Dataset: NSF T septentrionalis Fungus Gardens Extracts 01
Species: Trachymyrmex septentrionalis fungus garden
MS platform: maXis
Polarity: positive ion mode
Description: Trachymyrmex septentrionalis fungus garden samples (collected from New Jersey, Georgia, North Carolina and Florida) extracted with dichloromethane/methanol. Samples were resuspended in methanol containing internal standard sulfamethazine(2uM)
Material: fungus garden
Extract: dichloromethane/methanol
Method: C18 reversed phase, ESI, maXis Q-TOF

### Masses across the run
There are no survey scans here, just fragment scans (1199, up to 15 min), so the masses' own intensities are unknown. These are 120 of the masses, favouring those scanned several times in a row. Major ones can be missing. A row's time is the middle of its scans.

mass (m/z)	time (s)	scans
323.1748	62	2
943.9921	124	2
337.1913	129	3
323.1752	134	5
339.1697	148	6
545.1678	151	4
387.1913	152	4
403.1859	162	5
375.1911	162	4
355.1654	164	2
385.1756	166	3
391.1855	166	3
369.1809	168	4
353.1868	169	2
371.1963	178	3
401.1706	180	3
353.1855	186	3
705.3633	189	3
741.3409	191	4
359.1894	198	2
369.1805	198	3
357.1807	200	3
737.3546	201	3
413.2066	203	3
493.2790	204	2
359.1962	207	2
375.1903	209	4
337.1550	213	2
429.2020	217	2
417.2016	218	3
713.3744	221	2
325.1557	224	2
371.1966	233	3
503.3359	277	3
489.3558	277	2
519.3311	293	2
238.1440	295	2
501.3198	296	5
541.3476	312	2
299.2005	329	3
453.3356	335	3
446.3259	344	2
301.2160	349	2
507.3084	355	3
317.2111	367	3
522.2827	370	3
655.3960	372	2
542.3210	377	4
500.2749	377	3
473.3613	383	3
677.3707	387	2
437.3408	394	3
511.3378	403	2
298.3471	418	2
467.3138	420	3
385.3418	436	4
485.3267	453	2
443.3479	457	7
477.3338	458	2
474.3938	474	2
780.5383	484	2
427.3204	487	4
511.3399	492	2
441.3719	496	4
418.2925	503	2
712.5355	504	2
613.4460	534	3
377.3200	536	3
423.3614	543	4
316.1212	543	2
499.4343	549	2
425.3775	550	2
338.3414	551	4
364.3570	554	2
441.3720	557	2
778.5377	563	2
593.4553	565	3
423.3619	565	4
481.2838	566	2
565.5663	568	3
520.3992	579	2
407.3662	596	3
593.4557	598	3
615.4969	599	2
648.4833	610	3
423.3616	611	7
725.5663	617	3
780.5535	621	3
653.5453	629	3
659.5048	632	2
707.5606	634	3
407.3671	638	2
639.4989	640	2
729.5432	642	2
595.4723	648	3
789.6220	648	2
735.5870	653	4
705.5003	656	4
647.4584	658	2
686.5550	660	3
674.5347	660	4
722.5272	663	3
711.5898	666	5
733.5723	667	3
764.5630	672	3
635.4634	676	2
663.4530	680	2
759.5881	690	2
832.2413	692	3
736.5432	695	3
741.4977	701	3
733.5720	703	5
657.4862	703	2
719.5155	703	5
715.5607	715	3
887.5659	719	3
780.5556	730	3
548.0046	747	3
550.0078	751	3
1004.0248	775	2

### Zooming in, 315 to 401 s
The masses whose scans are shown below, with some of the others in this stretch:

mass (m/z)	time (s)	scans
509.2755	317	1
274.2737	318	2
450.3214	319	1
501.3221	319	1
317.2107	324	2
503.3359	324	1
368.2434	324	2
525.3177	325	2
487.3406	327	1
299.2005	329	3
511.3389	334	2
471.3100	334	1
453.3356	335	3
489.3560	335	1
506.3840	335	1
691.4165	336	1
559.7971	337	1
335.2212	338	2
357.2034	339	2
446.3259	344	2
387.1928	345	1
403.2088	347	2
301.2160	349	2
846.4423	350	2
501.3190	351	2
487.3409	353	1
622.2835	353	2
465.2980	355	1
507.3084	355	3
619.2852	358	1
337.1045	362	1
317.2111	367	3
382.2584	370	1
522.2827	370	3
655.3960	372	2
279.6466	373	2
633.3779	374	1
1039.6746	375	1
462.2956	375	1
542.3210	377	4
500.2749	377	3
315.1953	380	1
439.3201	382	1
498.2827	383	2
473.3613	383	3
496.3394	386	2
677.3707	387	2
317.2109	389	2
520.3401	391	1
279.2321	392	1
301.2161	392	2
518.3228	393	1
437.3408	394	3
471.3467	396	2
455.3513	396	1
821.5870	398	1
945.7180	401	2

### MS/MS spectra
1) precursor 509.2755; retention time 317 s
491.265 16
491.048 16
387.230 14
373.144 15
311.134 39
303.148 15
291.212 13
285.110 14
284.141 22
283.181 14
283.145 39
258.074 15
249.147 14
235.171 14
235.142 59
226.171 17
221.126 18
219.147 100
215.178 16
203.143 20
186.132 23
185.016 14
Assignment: Tentative composition C28H37N4O5+.
Peak assignments: 491.265 C28H35N4O4+ (loss of H2O); 311.134 C13H19N4O5+; 303.148 C20H19N2O+; 291.212 C22H27+; 285.110 C15H15N3O3+•; 284.141 C18H20O3+•; 283.181 C18H23N2O+; 283.145 C17H19N2O2+; 258.074 C12H10N4O3+•; 226.171 C17H22+•; 203.143 C14H19O+

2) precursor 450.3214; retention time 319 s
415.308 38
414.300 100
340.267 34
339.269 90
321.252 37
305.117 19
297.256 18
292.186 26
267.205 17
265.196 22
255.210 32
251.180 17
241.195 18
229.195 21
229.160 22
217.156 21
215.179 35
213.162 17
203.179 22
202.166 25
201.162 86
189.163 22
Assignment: Tentatively glycodeoxycholic acid, CC(CCC(=O)NCC(=O)O)C1CCC2C3CCC4CC(O)CCC4(C)C3CC(O)C12C (C26H43NO5, [M+H]+).

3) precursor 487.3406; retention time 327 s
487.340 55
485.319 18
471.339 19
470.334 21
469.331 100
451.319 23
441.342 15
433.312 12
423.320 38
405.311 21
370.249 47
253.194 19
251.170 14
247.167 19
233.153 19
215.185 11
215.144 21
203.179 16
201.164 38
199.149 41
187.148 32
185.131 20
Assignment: The ion is C30H47O5+.
Peak assignments: 487.340 C30H47O5+ precursor; 469.331 C30H45O4+ (loss of H2O); 451.319 C30H43O3+ (loss of 2 H2O); 370.249 C24H34O3+•; 253.194 C19H25+; 233.153 C15H21O2+; 203.179 C15H23+; 201.164 C15H21+; 187.148 C14H19+; 185.131 C14H17+
Ranked candidates: Quillaic acid, CC1(C)CCC2(C(=O)O)C(O)CC3(C)C(=CCC4C5(C)CCC(O)C(C)(C=O)C5CCC43C)C2C1 as [M+H]+, p=0.19; 2alpha,19alpha-Dihydroxy-3-oxo-urs-12-en-28-oic acid, CC1CCC2(C(=O)O)CCC3(C)C(=CCC4C5(C)CC(O)C(=O)C(C)(C)C5CCC43C)C2C1(C)O as [M+H]+, p=0.06; 1,2,3,19-Tetrahydroxyurs-12-en-28-oic acid, CC1CCC2(C(=O)O)CCC3(C)C(=CCC4C5(C)C(O)C(O)C(O)C(C)(C)C5CCC43C)C2C1(C)O as [M+H-H2O]+, p=0.03; something else, p=0.72

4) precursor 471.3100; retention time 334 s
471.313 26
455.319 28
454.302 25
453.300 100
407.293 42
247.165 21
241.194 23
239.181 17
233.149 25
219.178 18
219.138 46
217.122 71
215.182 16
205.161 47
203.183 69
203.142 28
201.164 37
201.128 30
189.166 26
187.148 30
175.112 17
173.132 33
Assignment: The ion is C29H43O5+.
Peak assignments: 471.313 C29H43O5+ precursor; 453.300 C29H41O4+ (loss of H2O); 407.293 C28H39O2+ (loss of CH2O2 + H2O); 241.194 C18H25+; 219.138 C14H19O2+; 217.122 C14H17O2+; 203.142 C14H19O+; 201.164 C15H21+; 201.128 C14H17O+; 187.148 C14H19+; 175.112 C12H15O+; 173.132 C13H17+

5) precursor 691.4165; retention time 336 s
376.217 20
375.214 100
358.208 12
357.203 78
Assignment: The ion is C40H60NaO8+.
Peak assignments: 375.214 C20H32NaO5+; 357.203 C20H30NaO4+

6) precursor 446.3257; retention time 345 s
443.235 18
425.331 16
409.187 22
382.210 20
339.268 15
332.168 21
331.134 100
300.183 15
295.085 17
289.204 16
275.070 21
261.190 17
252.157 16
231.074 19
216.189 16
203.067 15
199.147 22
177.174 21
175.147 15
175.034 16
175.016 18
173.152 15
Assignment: Tentative composition C27H44NO4+. Much of the strong signal is not assigned to this ion.

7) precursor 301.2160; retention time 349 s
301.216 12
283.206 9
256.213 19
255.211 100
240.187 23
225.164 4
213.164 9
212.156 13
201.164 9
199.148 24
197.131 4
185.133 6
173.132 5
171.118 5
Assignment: The ion is C20H29O2+.
Peak assignments: 301.216 C20H29O2+ precursor; 283.206 C20H27O+ (loss of H2O); 255.211 C19H27+ (loss of CH2O2); 240.187 C18H24+•; 225.164 C17H21+ (loss of C3H8O2); 213.164 C16H21+ (loss of C4H8O2); 212.156 C16H20+•; 201.164 C15H21+; 199.148 C15H19+; 185.133 C14H17+; 173.132 C13H17+; 171.118 C13H15+

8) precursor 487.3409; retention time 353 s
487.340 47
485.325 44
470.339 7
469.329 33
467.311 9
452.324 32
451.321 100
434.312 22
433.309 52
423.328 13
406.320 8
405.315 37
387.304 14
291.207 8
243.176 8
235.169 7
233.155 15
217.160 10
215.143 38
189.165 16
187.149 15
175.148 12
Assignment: Ion C30H47O5+, likely [M+H]+ of C30H46O5; structure open.
Peak assignments: 487.340 C30H47O5+ precursor; 469.329 C30H45O4+ (loss of H2O); 451.321 C30H43O3+ (loss of 2 H2O); 433.309 C30H41O2+ (loss of 3 H2O); 405.315 C29H41O+; 387.304 C29H39+; 235.169 C15H23O2+; 215.143 C15H19O+; 175.148 C13H19+

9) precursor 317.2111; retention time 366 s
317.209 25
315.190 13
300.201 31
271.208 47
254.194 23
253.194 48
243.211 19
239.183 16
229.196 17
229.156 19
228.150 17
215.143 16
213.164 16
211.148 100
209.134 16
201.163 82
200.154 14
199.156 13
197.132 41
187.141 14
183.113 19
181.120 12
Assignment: The ion is C20H29O3+.
Peak assignments: 317.209 C20H29O3+ precursor; 253.194 C19H25+ (loss of CH2O2 + H2O); 243.211 C18H27+ (loss of C2H2O3); 228.150 C16H20O+•; 215.143 C15H19O+; 213.164 C16H21+; 211.148 C16H19+; 201.163 C15H21+; 197.132 C15H17+

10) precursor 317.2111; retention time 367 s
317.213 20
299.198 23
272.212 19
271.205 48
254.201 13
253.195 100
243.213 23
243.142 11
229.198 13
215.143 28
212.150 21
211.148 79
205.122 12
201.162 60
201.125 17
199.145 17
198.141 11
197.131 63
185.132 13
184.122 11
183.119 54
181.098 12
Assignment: The ion is C20H29O3+.
Peak assignments: 317.213 C20H29O3+ precursor; 272.212 C19H28O+•; 271.205 C19H27O+ (loss of CH2O2); 253.195 C19H25+ (loss of CH2O2 + H2O); 215.143 C15H19O+; 211.148 C16H19+; 205.122 C13H17O2+; 198.141 C15H18+•; 197.131 C15H17+; 185.132 C14H17+

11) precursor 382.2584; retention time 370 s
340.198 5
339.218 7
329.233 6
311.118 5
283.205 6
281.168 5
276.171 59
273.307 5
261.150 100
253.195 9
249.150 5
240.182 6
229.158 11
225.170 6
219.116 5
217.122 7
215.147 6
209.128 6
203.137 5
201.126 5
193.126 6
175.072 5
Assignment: Tentative composition C21H36NO5+. Much of the strong signal is not assigned to this ion.

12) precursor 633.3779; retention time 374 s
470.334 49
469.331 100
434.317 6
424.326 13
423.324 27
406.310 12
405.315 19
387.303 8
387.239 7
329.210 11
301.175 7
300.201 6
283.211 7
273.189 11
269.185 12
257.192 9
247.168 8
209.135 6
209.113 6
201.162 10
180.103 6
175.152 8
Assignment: Tentative composition C39H53O7+. A better scan would help confirm this.
Peak assignments: 469.331 C30H45O4+; 423.324 C29H43O2+; 405.315 C29H41O+; 387.303 C29H39+; 387.239 C20H35O7+; 329.210 C21H29O3+

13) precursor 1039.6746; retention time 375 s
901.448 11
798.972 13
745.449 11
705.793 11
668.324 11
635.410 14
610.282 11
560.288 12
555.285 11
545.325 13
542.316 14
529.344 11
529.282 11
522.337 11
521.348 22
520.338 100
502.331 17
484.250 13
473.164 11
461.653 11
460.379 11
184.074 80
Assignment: Tentative composition C52H101N2O14P2+. This ion alone may not settle the call. Much of the strong signal is not assigned to this ion.

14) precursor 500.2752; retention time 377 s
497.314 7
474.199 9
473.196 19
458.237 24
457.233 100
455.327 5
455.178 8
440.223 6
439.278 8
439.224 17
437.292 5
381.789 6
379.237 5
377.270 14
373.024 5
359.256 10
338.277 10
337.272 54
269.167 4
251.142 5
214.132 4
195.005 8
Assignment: Ion C23H44NNaO7P+, likely [M+Na]+ of C23H44NO7P; structure open. Likely class: Glycerophospholipids.
Peak assignments: 457.233 C21H39NaO7P+ (loss of C2H5N); 359.256 C21H36NaO3+; 251.142 C18H19O+

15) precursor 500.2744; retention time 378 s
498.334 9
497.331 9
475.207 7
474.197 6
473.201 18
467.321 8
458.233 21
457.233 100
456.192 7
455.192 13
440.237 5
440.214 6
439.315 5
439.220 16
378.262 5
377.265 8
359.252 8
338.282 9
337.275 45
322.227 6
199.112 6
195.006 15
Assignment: Ion C23H44NNaO7P+, likely [M+Na]+ of C23H44NO7P; structure open.
Peak assignments: 457.233 C21H39NaO7P+ (loss of C2H5N); 439.220 C21H37NaO6P+ (loss of C2H7NO); 377.265 C21H38NaO4+; 199.112 C14H15O+

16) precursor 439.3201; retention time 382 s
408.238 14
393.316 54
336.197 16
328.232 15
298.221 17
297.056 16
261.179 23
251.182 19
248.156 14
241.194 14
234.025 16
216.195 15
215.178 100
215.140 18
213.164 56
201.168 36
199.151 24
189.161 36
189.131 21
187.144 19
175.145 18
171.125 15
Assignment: Tentative composition C29H43O3+. Much of the strong signal is not assigned to this ion.

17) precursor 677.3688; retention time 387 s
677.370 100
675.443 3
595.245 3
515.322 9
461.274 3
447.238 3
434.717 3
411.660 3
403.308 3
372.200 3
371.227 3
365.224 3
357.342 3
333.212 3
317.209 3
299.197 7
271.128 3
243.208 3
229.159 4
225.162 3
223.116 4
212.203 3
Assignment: Tentative composition C31H58NaO14+. This ion alone may not settle the call.
Peak assignments: 677.370 C31H58NaO14+ precursor; 515.322 C27H47O9+; 461.274 C23H41O9+; 371.227 C16H35O9+; 317.209 C18H30NaO3+; 229.159 C16H21O+

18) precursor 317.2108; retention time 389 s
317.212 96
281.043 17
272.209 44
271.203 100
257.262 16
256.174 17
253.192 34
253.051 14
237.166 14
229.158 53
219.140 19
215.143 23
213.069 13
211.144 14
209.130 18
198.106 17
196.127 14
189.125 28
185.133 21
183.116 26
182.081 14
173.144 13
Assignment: Ion C20H29O3+, likely [M+H]+ of C20H28O3; structure open. Much of the strong signal is not assigned to this ion.

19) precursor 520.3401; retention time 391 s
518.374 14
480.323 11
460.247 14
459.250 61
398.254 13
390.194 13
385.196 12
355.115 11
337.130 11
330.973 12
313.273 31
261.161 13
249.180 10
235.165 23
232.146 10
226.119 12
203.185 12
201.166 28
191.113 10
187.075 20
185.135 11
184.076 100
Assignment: Tentative composition C26H51NO7P+.

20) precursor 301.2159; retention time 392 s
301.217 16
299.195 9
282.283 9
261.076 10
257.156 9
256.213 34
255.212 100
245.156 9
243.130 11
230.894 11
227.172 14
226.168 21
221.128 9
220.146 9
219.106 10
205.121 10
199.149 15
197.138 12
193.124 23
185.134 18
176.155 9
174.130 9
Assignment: The ion is C20H29O2+.

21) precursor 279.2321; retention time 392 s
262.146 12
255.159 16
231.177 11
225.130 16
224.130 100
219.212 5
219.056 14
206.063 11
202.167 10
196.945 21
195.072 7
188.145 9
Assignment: Tentative composition C18H31O2+. A better scan would help confirm this. Much of the strong signal is not assigned to this ion.

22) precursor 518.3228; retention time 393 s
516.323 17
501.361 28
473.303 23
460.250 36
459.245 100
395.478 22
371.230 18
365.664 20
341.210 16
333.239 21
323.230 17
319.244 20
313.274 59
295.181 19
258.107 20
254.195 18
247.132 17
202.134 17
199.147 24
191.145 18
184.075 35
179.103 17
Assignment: The ion is C24H50NNaO7P+. A better scan would help confirm this.

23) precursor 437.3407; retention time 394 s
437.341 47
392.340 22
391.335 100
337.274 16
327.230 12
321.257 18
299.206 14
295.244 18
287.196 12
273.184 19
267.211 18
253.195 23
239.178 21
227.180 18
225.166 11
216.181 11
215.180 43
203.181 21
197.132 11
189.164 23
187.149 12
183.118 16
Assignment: The ion is C30H45O2+. A better scan would help confirm this.
Peak assignments: 437.341 C30H45O2+ precursor; 391.335 C29H43+ (loss of CH2O2); 321.257 C24H33+; 273.184 C18H25O2+; 267.211 C20H27+; 253.195 C19H25+; 239.178 C18H23+; 227.180 C17H23+; 215.180 C16H23+; 197.132 C15H17+; 189.164 C14H21+; 187.149 C14H19+

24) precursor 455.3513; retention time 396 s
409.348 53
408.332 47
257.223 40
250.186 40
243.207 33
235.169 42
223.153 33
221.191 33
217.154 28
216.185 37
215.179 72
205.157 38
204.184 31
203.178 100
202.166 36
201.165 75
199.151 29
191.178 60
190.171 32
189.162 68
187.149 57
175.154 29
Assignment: The ion is C30H47O3+.

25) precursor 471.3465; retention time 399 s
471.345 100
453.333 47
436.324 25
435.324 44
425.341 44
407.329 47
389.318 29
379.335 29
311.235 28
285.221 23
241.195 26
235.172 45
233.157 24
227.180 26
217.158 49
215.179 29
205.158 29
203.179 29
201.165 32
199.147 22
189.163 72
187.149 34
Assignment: Ion C30H47O4+, likely [M+H]+ of C30H46O4; structure open.
Peak assignments: 471.345 C30H47O4+ precursor; 435.324 C30H43O2+ (loss of 2 H2O); 425.341 C29H45O2+ (loss of CH2O2); 407.329 C29H43O+ (loss of CH2O2 + H2O); 389.318 C29H41+; 379.335 C28H43+ (loss of C2H4O4); 311.235 C22H31O+; 285.221 C20H29O+; 241.195 C18H25+; 227.180 C17H23+; 217.158 C15H21O+; 215.179 C16H23+; 205.158 C14H21O+; 203.179 C15H23+; 199.147 C15H19+; 189.163 C14H21+

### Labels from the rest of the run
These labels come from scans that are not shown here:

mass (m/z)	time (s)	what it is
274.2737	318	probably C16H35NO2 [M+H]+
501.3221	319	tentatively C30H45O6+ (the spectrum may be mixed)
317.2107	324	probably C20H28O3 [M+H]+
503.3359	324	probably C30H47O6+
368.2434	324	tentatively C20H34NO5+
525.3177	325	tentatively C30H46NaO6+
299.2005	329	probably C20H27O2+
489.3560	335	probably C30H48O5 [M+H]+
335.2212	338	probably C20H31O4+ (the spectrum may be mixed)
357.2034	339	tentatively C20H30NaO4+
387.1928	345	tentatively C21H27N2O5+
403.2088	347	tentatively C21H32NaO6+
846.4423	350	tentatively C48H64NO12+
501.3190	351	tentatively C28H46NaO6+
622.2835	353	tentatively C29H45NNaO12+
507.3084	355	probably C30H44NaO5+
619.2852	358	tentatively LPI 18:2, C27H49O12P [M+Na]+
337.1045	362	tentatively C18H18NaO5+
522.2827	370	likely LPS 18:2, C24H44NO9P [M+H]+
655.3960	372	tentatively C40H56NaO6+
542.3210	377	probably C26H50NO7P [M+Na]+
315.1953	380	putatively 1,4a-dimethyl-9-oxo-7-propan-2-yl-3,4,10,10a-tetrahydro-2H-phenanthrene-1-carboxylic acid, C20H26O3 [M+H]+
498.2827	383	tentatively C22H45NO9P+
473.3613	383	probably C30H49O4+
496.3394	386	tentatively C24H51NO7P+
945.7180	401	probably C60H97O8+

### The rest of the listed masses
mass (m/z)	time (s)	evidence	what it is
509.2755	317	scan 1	tentatively C28H37N4O5+
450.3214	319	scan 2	tentatively glycodeoxycholic acid, C26H43NO5 [M+H]+
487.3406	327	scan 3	C30H47O5+
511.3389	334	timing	probably [M+Na]+ of the molecule that gives 489.3560 (C30H48O5)
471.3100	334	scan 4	C29H43O5+
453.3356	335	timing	probably [M+H-2H2O]+ of the molecule that gives 489.3560 (C30H48O5)
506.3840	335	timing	probably [M+NH4]+ of the molecule that gives 489.3560 (C30H48O5)
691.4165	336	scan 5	C40H60NaO8+
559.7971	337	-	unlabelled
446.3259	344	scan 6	tentatively C27H44NO4+ (the spectrum may be mixed)
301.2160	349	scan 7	C20H29O2+
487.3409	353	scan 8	probably C30H46O5 [M+H]+
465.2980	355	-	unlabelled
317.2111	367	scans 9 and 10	C20H29O3+
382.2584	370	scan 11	tentatively C21H36NO5+ (the spectrum may be mixed)
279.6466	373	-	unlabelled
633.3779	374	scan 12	tentatively C39H53O7+
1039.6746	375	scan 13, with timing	probably [2M+H]+ of the molecule that gives 542.3210 (C26H50NO7P)
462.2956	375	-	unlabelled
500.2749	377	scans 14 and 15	probably C23H44NO7P [M+Na]+
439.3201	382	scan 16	tentatively C29H43O3+ (the spectrum may be mixed)
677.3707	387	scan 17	tentatively C31H58NaO14+
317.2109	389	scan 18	probably C20H28O3 [M+H]+ (the spectrum may be mixed)
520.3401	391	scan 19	tentatively C26H51NO7P+
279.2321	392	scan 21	tentatively C18H31O2+ (the spectrum may be mixed)
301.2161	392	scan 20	probably C20H29O2+
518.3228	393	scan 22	probably C24H50NNaO7P+
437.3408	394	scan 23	probably C30H45O2+
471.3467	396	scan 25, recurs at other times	probably C30H46O4 [M+H]+ (perhaps background, or a peak's tail)
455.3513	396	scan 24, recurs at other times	probably C30H47O3+ (perhaps background, or a peak's tail)
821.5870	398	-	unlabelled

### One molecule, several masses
- At 335 s, 4 masses probably come from one molecule, C30H48O5: 489.3560 [M+H]+, 511.3389 [M+Na]+, 506.3840 [M+NH4]+ and 453.3356 [M+H-2H2O]+.
- At 377 s, 2 masses probably come from one molecule, C26H50NO7P: 542.3210 [M+Na]+ and 1039.6746 [2M+H]+.